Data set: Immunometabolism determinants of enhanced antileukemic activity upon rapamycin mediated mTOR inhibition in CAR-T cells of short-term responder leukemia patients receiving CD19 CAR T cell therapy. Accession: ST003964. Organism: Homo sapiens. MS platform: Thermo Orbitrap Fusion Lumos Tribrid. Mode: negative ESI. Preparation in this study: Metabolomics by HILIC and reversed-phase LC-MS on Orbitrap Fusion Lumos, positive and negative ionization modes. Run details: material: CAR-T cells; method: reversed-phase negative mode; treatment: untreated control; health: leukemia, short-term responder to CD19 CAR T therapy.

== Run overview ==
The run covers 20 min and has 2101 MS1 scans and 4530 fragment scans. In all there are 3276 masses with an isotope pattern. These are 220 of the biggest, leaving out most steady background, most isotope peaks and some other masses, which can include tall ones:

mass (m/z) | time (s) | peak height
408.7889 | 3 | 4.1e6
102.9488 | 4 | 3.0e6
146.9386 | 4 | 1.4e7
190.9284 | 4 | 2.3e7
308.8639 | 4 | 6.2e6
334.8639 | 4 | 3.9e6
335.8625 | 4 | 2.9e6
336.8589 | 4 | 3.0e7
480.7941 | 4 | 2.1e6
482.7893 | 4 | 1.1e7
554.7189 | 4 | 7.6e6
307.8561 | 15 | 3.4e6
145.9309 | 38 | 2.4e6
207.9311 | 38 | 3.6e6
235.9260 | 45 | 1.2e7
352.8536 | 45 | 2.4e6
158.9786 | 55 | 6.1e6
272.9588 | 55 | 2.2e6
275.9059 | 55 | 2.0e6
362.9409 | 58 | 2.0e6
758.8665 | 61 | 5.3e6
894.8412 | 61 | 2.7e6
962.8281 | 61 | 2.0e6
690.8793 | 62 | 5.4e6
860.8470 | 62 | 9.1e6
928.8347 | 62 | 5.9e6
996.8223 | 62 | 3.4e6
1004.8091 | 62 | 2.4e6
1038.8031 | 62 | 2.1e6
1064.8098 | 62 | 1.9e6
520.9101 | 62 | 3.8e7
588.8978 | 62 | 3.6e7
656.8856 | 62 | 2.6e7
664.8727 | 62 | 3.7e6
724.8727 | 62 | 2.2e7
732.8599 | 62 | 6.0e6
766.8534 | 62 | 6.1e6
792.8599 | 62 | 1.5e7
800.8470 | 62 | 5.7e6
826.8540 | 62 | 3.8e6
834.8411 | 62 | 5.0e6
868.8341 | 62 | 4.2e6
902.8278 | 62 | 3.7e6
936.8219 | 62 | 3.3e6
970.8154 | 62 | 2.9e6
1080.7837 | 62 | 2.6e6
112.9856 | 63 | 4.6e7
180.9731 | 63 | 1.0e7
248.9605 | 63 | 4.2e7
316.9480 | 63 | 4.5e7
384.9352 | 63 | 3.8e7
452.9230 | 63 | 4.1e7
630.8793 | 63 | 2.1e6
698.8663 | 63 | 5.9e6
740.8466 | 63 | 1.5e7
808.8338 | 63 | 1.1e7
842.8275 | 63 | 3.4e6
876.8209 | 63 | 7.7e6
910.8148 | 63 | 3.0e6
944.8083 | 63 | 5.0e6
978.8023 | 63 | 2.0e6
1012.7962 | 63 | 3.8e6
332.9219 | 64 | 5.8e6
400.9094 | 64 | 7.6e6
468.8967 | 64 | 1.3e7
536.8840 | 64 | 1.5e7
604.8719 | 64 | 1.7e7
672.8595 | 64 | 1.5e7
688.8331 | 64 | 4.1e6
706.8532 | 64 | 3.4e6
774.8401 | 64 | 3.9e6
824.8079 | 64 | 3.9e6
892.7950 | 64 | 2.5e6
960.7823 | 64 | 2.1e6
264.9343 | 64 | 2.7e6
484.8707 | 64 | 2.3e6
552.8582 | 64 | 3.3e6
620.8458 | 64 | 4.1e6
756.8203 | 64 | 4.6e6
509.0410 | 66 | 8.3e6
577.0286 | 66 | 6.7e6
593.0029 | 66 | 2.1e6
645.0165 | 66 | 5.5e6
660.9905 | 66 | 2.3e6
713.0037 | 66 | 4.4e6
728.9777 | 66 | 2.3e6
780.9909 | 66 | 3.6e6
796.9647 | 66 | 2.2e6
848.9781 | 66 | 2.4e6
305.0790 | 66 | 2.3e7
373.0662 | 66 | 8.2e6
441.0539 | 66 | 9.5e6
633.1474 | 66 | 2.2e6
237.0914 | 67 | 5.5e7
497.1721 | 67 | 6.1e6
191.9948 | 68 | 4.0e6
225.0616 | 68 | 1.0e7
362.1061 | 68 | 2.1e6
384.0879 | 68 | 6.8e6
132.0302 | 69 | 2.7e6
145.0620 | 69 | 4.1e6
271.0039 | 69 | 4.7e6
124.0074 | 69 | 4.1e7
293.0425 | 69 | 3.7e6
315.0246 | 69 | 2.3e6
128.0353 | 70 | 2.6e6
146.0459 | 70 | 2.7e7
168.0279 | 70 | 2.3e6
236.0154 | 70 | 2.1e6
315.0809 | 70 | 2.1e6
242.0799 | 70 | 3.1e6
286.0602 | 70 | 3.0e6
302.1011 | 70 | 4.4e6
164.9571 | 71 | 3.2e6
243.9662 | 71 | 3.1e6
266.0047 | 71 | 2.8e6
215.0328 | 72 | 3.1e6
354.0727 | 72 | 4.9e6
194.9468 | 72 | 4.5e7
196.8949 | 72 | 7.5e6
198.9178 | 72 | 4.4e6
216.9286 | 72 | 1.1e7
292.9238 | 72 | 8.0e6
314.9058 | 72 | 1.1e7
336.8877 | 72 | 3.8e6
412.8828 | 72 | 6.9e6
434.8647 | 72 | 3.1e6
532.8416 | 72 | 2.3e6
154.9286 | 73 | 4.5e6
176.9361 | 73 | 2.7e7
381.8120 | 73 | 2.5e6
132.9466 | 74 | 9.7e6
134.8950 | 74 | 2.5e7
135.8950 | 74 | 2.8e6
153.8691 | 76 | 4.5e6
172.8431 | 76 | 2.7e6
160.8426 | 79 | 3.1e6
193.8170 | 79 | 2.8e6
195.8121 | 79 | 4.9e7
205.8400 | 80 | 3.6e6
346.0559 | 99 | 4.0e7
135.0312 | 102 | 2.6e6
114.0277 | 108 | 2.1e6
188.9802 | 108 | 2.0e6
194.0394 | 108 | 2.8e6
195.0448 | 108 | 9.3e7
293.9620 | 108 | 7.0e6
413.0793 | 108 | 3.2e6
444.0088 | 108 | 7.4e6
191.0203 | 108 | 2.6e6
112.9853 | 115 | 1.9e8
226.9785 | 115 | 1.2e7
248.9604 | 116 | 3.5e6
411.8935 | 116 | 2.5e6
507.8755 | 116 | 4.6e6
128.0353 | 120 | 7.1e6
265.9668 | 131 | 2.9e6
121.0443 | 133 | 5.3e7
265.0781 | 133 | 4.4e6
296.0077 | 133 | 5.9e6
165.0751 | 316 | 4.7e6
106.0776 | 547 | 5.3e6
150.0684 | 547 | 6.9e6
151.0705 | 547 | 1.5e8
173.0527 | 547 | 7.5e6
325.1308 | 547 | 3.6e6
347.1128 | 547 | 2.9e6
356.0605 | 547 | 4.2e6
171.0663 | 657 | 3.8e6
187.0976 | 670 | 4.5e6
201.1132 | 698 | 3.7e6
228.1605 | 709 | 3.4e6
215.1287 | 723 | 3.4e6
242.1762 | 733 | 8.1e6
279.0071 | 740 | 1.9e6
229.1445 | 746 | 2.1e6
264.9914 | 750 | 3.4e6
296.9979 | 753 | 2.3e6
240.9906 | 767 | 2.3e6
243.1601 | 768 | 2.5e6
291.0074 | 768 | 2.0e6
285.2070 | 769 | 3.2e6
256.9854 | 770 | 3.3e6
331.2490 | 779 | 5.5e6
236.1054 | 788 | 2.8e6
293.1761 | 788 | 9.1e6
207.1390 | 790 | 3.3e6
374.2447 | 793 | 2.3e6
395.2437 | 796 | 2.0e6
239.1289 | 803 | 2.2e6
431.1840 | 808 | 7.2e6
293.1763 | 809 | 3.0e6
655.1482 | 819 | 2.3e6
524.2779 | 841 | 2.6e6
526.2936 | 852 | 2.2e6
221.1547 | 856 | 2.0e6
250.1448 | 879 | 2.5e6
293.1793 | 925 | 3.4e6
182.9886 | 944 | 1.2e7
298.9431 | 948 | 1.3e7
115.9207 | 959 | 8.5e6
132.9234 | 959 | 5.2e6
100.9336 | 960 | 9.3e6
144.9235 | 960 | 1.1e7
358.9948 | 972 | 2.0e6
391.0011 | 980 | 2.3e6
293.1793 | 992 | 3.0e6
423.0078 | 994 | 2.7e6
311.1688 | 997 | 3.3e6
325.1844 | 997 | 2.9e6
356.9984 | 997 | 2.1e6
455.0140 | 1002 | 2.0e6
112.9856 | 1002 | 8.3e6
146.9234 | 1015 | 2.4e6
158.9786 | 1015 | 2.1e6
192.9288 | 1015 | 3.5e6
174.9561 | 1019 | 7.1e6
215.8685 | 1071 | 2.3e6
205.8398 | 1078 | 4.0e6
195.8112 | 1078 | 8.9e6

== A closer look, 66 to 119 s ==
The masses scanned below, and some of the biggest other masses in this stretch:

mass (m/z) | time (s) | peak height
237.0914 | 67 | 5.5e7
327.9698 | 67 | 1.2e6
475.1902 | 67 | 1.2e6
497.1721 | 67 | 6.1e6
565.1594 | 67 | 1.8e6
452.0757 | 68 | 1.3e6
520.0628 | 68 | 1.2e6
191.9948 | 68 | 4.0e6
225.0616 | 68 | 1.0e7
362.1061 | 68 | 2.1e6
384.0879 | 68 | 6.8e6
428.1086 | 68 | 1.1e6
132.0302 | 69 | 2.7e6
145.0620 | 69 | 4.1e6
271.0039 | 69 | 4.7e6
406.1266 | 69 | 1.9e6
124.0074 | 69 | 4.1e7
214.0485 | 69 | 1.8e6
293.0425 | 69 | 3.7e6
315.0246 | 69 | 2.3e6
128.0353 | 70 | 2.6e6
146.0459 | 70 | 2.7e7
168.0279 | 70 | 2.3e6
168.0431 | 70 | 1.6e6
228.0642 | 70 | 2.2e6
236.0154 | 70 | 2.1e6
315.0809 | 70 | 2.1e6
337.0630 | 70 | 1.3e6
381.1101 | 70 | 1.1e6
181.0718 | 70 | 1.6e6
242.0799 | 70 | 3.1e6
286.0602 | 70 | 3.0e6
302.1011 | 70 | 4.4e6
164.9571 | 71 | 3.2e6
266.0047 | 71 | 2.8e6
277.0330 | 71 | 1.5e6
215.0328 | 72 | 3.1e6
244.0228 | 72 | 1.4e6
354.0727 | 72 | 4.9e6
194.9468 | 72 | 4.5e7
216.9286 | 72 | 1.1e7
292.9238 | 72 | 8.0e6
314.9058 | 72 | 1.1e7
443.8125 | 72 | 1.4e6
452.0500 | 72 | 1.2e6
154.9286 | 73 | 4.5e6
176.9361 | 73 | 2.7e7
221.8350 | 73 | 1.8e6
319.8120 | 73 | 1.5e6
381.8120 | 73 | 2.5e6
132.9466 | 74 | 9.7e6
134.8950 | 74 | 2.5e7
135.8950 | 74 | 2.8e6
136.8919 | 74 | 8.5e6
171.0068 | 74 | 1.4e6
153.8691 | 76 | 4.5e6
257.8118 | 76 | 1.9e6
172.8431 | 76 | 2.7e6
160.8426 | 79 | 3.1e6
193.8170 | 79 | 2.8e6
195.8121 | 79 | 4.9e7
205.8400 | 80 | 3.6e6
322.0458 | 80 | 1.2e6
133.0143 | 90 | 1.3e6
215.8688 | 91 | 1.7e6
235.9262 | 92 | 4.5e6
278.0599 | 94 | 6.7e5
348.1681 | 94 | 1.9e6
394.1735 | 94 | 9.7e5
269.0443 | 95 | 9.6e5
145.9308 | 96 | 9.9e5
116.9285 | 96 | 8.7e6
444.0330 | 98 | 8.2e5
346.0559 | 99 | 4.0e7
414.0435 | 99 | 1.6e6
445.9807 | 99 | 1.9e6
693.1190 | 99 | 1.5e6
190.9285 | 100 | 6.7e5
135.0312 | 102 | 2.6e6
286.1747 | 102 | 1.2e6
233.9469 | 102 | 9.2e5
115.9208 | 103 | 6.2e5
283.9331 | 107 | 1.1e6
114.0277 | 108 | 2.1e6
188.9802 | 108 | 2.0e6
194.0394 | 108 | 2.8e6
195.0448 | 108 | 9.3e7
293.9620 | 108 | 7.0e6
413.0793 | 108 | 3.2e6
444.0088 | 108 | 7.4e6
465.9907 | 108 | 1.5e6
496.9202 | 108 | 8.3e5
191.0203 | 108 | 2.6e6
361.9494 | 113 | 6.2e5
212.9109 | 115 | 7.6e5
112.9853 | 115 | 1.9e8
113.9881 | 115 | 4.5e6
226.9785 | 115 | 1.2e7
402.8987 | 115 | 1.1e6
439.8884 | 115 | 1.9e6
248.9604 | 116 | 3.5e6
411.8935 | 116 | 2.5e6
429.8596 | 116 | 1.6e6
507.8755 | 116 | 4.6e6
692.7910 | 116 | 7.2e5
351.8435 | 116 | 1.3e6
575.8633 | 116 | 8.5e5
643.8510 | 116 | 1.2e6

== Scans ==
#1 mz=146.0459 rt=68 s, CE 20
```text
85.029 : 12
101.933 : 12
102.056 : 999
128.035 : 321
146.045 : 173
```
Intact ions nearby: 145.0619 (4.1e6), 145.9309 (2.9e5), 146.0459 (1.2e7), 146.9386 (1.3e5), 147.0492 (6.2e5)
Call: Best structure, with high confidence: glutamic acid, NC(CCC(=O)O)C(=O)O (C5H9NO4, [M-H]-). Likely class: Carboxylic acids and derivatives.
Ranked candidates for C5H9NO4 [M-H]-: glutamic acid, NC(CCC(=O)O)C(=O)O (0.96); none of these (0.04)
Assigned peaks: 146.045 C5H8NO4- (precursor); 128.035 C5H6NO3-; 102.056 C4H8NO2-

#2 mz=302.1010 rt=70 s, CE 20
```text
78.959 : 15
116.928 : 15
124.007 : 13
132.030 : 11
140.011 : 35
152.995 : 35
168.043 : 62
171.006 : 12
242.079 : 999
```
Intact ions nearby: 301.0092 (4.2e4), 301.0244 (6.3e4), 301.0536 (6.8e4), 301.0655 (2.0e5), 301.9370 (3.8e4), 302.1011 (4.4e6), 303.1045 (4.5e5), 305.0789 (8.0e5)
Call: [M+HCOO]- of C8H20NO6P, probably Glycero-3-phosphocholine, C[N+](C)(C)CCOP(=O)([O-])OCC(O)CO.
Ranked candidates for C8H20NO6P [M+HCOO]-: Glycero-3-phosphocholine, C[N+](C)(C)CCOP(=O)([O-])OCC(O)CO (0.74); none of these (0.26)
Assigned peaks: 242.079 C7H17NO6P- from *[N+](C)(C)CCOP(=O)([O-])OCC(O)CO; 168.043 C4H11NO4P-

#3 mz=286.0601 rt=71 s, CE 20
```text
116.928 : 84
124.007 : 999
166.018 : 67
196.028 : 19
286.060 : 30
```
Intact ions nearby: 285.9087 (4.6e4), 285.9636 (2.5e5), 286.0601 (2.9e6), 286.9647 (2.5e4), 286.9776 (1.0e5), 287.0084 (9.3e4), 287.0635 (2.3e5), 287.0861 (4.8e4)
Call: C8H16NO8S-; most likely C8H17NO8S as [M-H]-. No structure assigned.
Assigned peaks: 286.060 C8H16NO8S- (precursor); 166.018 C4H8NO4S-; 124.007 C2H6NO3S-

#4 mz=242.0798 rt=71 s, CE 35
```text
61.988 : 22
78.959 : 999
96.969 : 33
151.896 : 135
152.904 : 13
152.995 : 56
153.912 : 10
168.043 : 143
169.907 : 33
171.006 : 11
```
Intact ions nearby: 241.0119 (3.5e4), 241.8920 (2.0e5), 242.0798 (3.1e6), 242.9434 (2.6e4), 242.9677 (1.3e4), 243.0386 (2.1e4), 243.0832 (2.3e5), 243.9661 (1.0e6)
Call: Appears at about the same time as scan 2, which has this ion among its fragments, so it may be a piece broken off in the ion source. Going by this scan only: The ion is C7H17NO6P-.
Assigned peaks: 168.043 C4H11NO4P-; 152.995 C3H6O5P-; 78.959 O3P-

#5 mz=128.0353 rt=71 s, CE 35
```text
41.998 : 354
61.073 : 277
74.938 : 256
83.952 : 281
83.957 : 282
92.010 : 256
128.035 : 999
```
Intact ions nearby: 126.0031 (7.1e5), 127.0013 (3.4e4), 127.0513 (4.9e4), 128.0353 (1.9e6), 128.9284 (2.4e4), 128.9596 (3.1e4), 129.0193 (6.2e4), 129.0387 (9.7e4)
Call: Appears at about the same time as scan 1, whose fragments include this mass, so it may be a piece broken off in the ion source. Going by this scan only: The ion is C5H6NO3-. May be an in-source fragment.

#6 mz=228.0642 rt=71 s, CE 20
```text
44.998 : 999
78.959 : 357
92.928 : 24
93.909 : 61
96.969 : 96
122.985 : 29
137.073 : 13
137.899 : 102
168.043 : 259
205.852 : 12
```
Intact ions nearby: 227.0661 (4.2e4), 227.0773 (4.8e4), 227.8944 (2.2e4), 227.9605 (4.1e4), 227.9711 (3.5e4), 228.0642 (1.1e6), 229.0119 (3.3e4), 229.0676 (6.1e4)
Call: The ion is C6H15NO6P-.
Assigned peaks: 168.043 C4H11NO4P-; 96.969 H2O4P-; 78.959 O3P-; 44.998 CHO2-

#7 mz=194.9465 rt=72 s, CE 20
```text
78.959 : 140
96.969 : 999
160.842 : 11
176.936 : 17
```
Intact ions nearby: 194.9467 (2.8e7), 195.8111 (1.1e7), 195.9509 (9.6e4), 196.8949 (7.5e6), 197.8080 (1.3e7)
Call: Reads as inorganic or metal-containing ion.

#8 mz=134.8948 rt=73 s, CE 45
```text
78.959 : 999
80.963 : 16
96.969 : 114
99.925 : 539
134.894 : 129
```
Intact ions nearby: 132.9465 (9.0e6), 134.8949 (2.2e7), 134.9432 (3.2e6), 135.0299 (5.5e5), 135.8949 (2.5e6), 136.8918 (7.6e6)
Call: Reads as inorganic or metal-containing ion.

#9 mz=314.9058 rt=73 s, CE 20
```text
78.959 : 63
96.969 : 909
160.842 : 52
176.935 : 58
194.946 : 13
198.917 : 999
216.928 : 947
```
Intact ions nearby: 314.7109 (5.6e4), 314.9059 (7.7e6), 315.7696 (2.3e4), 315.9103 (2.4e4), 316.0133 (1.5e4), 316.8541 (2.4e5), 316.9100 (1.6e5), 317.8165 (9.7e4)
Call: Reads as inorganic or metal-containing ion.

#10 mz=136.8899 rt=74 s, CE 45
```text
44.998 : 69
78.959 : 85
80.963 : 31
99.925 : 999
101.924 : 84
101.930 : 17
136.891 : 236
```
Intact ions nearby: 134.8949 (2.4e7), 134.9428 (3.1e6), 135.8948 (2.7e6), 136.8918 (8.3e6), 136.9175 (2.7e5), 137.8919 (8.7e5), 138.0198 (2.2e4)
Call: Reads as inorganic or metal-containing ion.

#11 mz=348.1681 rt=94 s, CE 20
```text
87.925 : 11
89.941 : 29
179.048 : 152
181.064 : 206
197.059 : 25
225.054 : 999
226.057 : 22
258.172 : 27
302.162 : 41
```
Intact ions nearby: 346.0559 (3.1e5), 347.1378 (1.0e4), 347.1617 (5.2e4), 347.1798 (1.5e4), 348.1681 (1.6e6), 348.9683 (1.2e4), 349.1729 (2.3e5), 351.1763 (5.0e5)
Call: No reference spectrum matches. No formula scored well.

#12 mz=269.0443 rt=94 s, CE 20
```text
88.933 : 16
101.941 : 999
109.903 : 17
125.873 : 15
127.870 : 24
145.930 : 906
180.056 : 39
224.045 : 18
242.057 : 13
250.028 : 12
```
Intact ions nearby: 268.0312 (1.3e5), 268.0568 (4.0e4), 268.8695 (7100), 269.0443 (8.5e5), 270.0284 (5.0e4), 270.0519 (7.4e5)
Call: Reads as inorganic or metal-containing ion.

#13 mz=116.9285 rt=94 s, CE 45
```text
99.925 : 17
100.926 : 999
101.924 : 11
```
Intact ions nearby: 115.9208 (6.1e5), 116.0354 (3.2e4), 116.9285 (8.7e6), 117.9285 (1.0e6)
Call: Reads as inorganic or metal-containing ion.

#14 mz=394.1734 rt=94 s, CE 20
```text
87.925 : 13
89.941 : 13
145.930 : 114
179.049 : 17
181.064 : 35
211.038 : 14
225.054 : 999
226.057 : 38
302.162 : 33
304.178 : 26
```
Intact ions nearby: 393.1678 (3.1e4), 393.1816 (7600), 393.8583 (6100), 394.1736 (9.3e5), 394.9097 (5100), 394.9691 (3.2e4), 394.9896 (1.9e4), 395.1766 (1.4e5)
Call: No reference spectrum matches. No formula scored well.

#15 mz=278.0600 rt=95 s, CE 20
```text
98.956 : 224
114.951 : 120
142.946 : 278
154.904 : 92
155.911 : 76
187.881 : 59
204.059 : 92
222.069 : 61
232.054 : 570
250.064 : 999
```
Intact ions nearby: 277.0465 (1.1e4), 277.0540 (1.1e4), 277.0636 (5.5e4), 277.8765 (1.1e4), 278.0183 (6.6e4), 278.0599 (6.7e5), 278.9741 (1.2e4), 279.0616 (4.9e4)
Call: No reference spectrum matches. Tentative formulas, best first: C12H12N3O3S-, score 0.28. Mass differences fit CO to 250.064, CH2O2 to 232.054.

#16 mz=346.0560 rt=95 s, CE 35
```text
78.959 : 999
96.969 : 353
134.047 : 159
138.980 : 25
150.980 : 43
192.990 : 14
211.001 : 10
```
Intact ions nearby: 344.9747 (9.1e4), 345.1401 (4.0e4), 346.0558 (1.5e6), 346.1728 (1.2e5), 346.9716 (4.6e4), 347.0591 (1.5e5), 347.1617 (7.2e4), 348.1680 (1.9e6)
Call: Putatively adenosine 5'-monophosphate (C10H14N5O7P, [M-H]-): Nc1ncnc2c1ncn2C1OC(COP(=O)(O)O)C(O)C1O Could also be 2'-Deoxyguanosine 5'-monophosphate (Nc1nc(=O)c2ncn(C3CC(O)C(COP(=O)(O)O)O3)c2[nH]1).
Assigned peaks: 211.001 C5H8O7P-; 192.990 C5H6O6P-; 150.980 C3H4O5P-; 138.980 C2H4O5P-; 134.047 C5H4N5-; 96.969 H2O4P-; 78.959 O3P-

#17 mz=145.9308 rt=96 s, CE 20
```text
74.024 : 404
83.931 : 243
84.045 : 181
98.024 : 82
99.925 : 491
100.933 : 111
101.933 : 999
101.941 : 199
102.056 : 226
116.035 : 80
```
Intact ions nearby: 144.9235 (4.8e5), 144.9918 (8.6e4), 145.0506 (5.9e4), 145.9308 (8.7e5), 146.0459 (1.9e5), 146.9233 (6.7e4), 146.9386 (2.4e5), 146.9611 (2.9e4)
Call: Reads as inorganic or metal-containing ion.

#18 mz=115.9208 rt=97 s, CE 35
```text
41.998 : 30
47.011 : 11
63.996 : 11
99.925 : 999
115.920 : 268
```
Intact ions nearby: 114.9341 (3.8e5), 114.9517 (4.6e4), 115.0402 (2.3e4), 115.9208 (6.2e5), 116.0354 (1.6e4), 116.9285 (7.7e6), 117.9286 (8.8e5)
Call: Reads as inorganic or metal-containing ion.

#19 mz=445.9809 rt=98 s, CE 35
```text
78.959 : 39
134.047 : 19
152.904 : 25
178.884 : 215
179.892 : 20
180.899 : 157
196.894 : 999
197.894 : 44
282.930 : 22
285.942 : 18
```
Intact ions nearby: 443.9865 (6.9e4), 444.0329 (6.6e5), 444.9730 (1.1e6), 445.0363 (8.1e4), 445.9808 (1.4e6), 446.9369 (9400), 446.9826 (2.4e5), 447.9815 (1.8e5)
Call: Reads as inorganic or metal-containing ion.

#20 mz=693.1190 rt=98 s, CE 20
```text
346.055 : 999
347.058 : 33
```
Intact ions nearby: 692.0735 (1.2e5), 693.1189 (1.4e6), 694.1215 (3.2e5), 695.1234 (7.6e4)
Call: Appears at about the same time as scan 16, and the two masses fit one molecule, C10H14N5O7P, as [M-H]- there and [2M-H]- here. That would make the ion C20H27N10O14P2-.

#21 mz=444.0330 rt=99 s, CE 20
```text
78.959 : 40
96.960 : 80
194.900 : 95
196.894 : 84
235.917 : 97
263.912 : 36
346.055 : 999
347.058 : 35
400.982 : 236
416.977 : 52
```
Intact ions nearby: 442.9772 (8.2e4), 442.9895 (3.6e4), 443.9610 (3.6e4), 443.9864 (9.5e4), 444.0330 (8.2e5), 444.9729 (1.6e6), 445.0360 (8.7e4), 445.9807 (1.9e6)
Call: Reads as inorganic or metal-containing ion.

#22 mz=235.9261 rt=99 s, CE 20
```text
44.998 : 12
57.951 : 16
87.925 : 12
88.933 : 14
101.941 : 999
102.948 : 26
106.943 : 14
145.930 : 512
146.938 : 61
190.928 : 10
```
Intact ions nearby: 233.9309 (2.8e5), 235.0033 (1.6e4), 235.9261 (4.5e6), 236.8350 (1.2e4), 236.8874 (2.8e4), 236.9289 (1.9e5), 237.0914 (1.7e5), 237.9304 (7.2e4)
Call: Reads as inorganic or metal-containing ion.

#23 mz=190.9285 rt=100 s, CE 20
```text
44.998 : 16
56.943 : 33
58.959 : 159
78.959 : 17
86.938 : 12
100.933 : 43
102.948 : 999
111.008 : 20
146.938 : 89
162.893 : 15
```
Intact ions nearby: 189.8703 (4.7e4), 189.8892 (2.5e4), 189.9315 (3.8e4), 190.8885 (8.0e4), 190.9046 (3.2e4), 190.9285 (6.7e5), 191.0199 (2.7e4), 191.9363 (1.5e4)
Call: Reads as inorganic or metal-containing ion.

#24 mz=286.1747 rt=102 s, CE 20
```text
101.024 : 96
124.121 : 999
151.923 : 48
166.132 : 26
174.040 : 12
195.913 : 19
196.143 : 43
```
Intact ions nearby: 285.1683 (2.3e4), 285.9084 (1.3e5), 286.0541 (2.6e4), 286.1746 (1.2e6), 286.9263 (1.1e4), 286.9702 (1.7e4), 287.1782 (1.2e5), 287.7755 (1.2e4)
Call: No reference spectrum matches. No formula scored well. Mass differences fit C6H10O5 to 124.121.

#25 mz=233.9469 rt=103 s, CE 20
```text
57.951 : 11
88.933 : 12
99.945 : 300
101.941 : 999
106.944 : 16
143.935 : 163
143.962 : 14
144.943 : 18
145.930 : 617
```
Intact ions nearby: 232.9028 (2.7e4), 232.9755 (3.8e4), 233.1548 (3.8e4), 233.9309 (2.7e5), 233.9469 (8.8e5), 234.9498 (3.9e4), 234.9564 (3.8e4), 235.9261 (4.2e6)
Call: Reads as inorganic or metal-containing ion.

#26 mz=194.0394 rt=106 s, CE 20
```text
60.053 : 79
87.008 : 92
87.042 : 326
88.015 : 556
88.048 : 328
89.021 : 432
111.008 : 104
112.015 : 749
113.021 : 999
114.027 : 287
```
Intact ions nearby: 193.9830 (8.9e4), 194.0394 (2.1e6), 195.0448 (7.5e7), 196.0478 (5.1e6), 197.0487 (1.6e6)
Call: Probably not a sample metabolite as such: magnesium adduct ion, MgC3H10N2O6-.

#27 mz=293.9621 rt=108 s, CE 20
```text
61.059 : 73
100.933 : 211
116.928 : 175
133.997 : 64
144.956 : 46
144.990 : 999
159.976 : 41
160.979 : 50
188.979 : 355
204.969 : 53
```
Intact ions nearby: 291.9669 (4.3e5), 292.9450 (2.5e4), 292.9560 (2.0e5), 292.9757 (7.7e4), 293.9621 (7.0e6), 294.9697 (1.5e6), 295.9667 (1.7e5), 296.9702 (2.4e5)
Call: Reads as inorganic or metal-containing ion.

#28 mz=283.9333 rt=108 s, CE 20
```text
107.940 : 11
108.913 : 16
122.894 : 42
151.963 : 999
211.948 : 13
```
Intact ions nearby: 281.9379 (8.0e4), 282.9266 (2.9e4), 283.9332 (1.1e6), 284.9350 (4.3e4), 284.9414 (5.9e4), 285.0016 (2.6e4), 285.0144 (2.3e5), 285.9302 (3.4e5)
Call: Reads as inorganic or metal-containing ion.

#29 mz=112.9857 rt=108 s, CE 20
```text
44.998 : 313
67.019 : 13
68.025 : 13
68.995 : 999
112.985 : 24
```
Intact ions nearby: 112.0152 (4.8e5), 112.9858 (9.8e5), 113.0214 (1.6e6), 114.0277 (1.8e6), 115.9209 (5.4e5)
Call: [M-H]- of C2HF3O2; best candidate, uncertain: Trifluoroacetic acid, O=C(O)C(F)(F)F. Likely class: Carboxylic acids and derivatives. The spectrum may be mixed.
Ranked candidates for C2HF3O2 [M-H]-: Trifluoroacetic acid, O=C(O)C(F)(F)F (0.60); 2,2-difluoro-2-hydroxyacetyl fluoride, O=C(F)C(O)(F)F (0.08); 3,3,4-trifluorodioxetane, FC1OOC1(F)F (0.04); none of these (0.28)
Assigned peaks: 112.985 C2F3O2- (precursor); 68.995 CF3-

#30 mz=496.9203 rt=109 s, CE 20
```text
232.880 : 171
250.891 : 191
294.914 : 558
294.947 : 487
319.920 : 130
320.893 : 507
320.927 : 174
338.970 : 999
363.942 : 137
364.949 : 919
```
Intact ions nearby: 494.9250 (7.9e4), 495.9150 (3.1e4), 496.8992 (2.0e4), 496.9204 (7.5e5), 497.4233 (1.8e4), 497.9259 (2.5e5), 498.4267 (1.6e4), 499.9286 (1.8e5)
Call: Reads as inorganic or metal-containing ion.

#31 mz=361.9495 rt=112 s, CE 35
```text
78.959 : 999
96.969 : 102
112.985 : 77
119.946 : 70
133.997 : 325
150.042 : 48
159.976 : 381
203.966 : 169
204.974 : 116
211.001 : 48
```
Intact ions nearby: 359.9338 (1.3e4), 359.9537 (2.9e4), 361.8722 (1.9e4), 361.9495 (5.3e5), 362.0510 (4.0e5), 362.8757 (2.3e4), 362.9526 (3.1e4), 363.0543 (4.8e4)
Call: Reads as inorganic or metal-containing ion.

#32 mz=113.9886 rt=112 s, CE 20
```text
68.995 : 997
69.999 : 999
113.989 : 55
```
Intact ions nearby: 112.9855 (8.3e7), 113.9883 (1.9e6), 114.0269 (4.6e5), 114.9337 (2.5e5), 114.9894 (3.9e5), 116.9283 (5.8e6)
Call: The ion is C2F3O2-. The selected precursor is its M+1 isotope peak.

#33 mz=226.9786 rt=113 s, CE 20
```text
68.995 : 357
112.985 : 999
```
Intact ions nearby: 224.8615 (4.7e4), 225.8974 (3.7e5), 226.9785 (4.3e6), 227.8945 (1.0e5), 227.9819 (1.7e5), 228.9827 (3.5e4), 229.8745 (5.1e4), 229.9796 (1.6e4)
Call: Elutes with scan 29, and together they fit one molecule, C2HF3O2, as [M-H]- there and [2M-H]- here. That would make the ion C4HF6O4-.
Assigned peaks: 112.985 C2F3O2-; 68.995 CF3-

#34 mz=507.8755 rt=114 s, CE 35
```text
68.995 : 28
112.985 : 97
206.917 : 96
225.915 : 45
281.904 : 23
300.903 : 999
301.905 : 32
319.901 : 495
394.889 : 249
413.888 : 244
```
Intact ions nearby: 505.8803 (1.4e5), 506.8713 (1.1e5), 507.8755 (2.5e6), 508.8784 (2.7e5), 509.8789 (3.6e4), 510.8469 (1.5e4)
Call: Reads as inorganic or metal-containing ion.

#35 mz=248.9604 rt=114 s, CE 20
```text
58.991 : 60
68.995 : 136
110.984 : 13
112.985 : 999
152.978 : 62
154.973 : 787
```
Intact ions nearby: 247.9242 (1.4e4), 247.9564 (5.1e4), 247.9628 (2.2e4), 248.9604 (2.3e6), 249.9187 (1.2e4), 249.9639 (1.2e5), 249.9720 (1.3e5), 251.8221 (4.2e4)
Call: Appears at about the same time as scan 29, and the two masses fit one molecule, C2HF3O2, as [M-H]- there and [2M+Na-2H]- here. From this scan alone: Reads as inorganic or metal-containing ion.

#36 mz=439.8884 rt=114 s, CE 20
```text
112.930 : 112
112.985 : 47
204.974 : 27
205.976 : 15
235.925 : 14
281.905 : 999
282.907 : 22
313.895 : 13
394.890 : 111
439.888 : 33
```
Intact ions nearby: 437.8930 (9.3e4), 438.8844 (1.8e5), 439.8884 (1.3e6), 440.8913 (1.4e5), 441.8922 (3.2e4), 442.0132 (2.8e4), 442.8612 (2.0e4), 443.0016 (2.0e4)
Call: Reads as inorganic or metal-containing ion.

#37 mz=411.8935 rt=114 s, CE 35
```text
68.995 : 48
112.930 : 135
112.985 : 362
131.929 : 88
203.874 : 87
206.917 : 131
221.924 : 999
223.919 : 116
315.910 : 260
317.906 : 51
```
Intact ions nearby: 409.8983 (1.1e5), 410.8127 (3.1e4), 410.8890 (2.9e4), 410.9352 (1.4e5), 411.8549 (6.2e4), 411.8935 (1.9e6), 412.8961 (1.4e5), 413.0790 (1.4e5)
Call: Reads as inorganic or metal-containing ion.

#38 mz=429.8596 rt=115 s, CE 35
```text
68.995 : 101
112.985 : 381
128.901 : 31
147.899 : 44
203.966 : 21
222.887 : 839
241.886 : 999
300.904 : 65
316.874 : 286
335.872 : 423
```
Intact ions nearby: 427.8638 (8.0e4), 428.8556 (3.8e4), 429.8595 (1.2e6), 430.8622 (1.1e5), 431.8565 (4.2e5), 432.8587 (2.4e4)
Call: Reads as inorganic or metal-containing ion.

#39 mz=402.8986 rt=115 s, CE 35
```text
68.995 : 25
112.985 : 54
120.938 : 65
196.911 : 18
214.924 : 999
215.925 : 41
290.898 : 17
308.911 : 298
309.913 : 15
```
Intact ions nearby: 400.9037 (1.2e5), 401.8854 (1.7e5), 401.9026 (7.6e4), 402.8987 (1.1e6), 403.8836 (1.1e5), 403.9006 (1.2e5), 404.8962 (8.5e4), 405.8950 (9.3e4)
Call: Reads as inorganic or metal-containing ion.

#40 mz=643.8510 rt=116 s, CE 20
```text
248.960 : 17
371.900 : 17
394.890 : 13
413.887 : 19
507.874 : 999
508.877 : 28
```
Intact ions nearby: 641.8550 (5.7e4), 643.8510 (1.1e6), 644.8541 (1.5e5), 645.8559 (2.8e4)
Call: Reads as inorganic or metal-containing ion.

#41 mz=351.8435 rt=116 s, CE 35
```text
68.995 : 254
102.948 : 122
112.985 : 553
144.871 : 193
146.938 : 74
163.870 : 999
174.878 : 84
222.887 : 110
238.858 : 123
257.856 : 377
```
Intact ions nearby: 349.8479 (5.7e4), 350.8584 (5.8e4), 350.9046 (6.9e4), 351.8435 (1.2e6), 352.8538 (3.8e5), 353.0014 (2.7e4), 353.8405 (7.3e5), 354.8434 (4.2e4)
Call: Reads as inorganic or metal-containing ion.

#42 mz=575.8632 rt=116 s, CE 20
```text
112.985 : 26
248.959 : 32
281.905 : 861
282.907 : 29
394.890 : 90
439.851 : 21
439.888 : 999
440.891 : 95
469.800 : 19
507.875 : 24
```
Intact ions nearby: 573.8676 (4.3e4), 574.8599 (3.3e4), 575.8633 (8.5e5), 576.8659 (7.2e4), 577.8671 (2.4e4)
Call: Reads as inorganic or metal-containing ion.

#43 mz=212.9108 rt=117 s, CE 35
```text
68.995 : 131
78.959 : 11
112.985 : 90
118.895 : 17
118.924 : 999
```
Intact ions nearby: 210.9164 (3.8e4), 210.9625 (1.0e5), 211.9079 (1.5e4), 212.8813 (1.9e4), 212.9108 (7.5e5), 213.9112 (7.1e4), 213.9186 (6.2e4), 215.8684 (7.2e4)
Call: Reads as inorganic or metal-containing ion.

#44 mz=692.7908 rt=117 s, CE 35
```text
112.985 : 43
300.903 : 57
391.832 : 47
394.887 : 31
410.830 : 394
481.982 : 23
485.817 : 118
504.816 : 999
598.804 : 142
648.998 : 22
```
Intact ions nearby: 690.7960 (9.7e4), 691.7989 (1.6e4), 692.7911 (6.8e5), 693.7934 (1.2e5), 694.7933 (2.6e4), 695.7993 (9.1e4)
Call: Reads as inorganic or metal-containing ion.

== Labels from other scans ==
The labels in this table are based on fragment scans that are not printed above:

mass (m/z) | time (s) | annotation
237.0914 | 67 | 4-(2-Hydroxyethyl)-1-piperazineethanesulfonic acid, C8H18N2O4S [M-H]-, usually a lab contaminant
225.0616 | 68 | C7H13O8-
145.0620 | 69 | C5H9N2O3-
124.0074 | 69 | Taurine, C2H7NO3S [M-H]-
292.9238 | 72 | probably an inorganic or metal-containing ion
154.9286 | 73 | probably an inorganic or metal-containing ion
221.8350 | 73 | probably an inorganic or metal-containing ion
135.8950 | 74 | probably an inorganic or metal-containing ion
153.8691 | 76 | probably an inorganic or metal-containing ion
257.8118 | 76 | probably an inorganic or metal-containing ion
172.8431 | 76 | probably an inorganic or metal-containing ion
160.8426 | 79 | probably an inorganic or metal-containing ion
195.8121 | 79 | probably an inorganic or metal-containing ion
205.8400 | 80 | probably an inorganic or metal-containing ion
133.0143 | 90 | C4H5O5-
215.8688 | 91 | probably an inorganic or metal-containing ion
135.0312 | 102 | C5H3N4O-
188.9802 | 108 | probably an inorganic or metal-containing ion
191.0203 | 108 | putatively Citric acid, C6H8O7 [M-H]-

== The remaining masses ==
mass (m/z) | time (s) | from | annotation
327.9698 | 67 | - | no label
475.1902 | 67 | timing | probably [2M-H]- of the molecule that gives 237.0914 (C8H18N2O4S), usually a lab contaminant
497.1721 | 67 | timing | probably [2M+Na-2H]- of the molecule that gives 237.0914 (C8H18N2O4S), usually a lab contaminant
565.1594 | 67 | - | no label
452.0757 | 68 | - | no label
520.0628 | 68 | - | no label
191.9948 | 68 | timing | probably [M-H+HCOONa]- of the molecule that gives 124.0074 (Taurine)
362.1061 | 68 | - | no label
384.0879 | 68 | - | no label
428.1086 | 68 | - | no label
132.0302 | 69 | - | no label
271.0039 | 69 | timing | probably [2M+Na-2H]- of the molecule that gives 124.0074 (Taurine)
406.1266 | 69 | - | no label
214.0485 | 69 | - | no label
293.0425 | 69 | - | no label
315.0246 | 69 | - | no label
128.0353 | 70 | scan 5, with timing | C5H6NO3-, probably an in-source fragment of the molecule that gives 146.0459 (glutamic acid)
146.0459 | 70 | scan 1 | glutamic acid, C5H9NO4 [M-H]-
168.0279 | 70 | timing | probably [M+Na-2H]- of the molecule that gives 146.0459 (glutamic acid)
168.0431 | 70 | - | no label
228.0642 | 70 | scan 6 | C6H15NO6P-
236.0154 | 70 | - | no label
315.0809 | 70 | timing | probably [2M+Na-2H]- of the molecule that gives 146.0459 (glutamic acid)
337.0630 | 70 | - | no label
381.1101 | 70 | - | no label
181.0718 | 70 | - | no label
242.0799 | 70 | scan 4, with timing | C7H17NO6P-, probably an in-source fragment of the molecule that gives 302.1011 (likely Glycero-3-phosphocholine)
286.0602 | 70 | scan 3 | probably C8H17NO8S [M-H]-
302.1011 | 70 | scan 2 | likely Glycero-3-phosphocholine, C8H20NO6P [M+HCOO]-
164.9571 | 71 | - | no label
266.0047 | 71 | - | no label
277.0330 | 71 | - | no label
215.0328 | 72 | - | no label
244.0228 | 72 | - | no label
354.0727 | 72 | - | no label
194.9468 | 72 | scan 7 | probably an inorganic or metal-containing ion
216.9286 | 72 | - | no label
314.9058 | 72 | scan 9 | probably an inorganic or metal-containing ion
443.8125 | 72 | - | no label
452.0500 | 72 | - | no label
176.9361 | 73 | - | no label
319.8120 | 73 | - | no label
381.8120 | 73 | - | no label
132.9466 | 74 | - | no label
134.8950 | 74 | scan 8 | probably an inorganic or metal-containing ion
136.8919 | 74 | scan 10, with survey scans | probably an isotope peak of 134.8950
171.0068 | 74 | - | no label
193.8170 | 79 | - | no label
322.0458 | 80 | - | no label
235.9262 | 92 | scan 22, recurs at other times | probably an inorganic or metal-containing ion (perhaps background, or a peak's tail)
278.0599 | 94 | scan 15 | no label
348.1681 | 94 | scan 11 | no label
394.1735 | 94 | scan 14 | no label
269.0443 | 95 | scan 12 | probably an inorganic or metal-containing ion
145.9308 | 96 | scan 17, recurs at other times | probably an inorganic or metal-containing ion (perhaps background, or a peak's tail)
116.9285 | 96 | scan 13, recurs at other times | probably an inorganic or metal-containing ion (perhaps background, or a peak's tail)
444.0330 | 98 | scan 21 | probably an inorganic or metal-containing ion
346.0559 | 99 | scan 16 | putatively adenosine 5'-monophosphate or an isomer, C10H14N5O7P [M-H]-
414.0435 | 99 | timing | probably [M-H+HCOONa]- of the molecule that gives 346.0559 (putatively adenosine 5'-monophosphate or an isomer)
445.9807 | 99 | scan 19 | probably an inorganic or metal-containing ion
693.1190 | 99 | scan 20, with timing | probably [2M-H]- of the molecule that gives 346.0559 (putatively adenosine 5'-monophosphate or an isomer)
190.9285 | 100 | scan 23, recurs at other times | probably an inorganic or metal-containing ion (perhaps background, or a peak's tail)
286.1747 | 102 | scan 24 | no label
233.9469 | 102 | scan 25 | probably an inorganic or metal-containing ion
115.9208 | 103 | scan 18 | probably an inorganic or metal-containing ion
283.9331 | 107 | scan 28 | probably an inorganic or metal-containing ion
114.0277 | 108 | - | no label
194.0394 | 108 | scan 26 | probably a magnesium adduct ion
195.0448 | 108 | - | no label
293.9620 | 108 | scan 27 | probably an inorganic or metal-containing ion
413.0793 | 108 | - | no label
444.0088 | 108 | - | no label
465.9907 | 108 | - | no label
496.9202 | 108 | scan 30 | probably an inorganic or metal-containing ion
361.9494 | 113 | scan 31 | probably an inorganic or metal-containing ion
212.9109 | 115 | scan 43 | probably an inorganic or metal-containing ion
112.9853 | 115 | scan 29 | tentatively Trifluoroacetic acid, C2HF3O2 [M-H]- (the spectrum may be mixed), usually a lab contaminant
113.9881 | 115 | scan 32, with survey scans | probably an isotope peak of 112.9853
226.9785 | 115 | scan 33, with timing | probably [2M-H]- of the molecule that gives 112.9853 (tentatively Trifluoroacetic acid), usually a lab contaminant
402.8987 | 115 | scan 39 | probably an inorganic or metal-containing ion
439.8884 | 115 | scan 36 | probably an inorganic or metal-containing ion
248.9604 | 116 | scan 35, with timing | probably [2M+Na-2H]- of the molecule that gives 112.9853 (tentatively Trifluoroacetic acid), usually a lab contaminant
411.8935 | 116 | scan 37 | probably an inorganic or metal-containing ion
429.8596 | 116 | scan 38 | probably an inorganic or metal-containing ion
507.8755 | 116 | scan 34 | probably an inorganic or metal-containing ion
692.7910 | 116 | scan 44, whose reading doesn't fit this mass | no label
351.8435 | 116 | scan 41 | probably an inorganic or metal-containing ion
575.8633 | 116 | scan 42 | probably an inorganic or metal-containing ion
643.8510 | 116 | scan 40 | probably an inorganic or metal-containing ion

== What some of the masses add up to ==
- At 67 s, 3 masses probably come from one molecule, 4-(2-Hydroxyethyl)-1-piperazineethanesulfonic acid (C8H18N2O4S), usually a lab contaminant: 237.0914 [M-H]-, 475.1902 [2M-H]- and 497.1721 [2M+Na-2H]-.
- At 69 s, 3 masses probably come from one molecule, Taurine (C2H7NO3S): 124.0074 [M-H]-, 191.9948 [M-H+HCOONa]- and 271.0039 [2M+Na-2H]-.
- At 70 s, 4 masses probably come from one molecule, glutamic acid (C5H9NO4): 146.0459 [M-H]-, 168.0279 [M+Na-2H]-, 315.0809 [2M+Na-2H]- and 128.0353 fragment.
- At 70 s, 2 masses probably come from one molecule, likely Glycero-3-phosphocholine (C8H20NO6P): 302.1011 [M+HCOO]- and 242.0799 fragment.
- At 99 s, 3 masses probably come from one molecule, putatively adenosine 5'-monophosphate or an isomer (C10H14N5O7P): 346.0559 [M-H]-, 414.0435 [M-H+HCOONa]- and 693.1190 [2M-H]-.
- At 115 s, 3 masses probably come from one molecule, tentatively Trifluoroacetic acid (C2HF3O2), usually a lab contaminant: 112.9853 [M-H]-, 226.9785 [2M-H]- and 248.9604 [2M+Na-2H]-.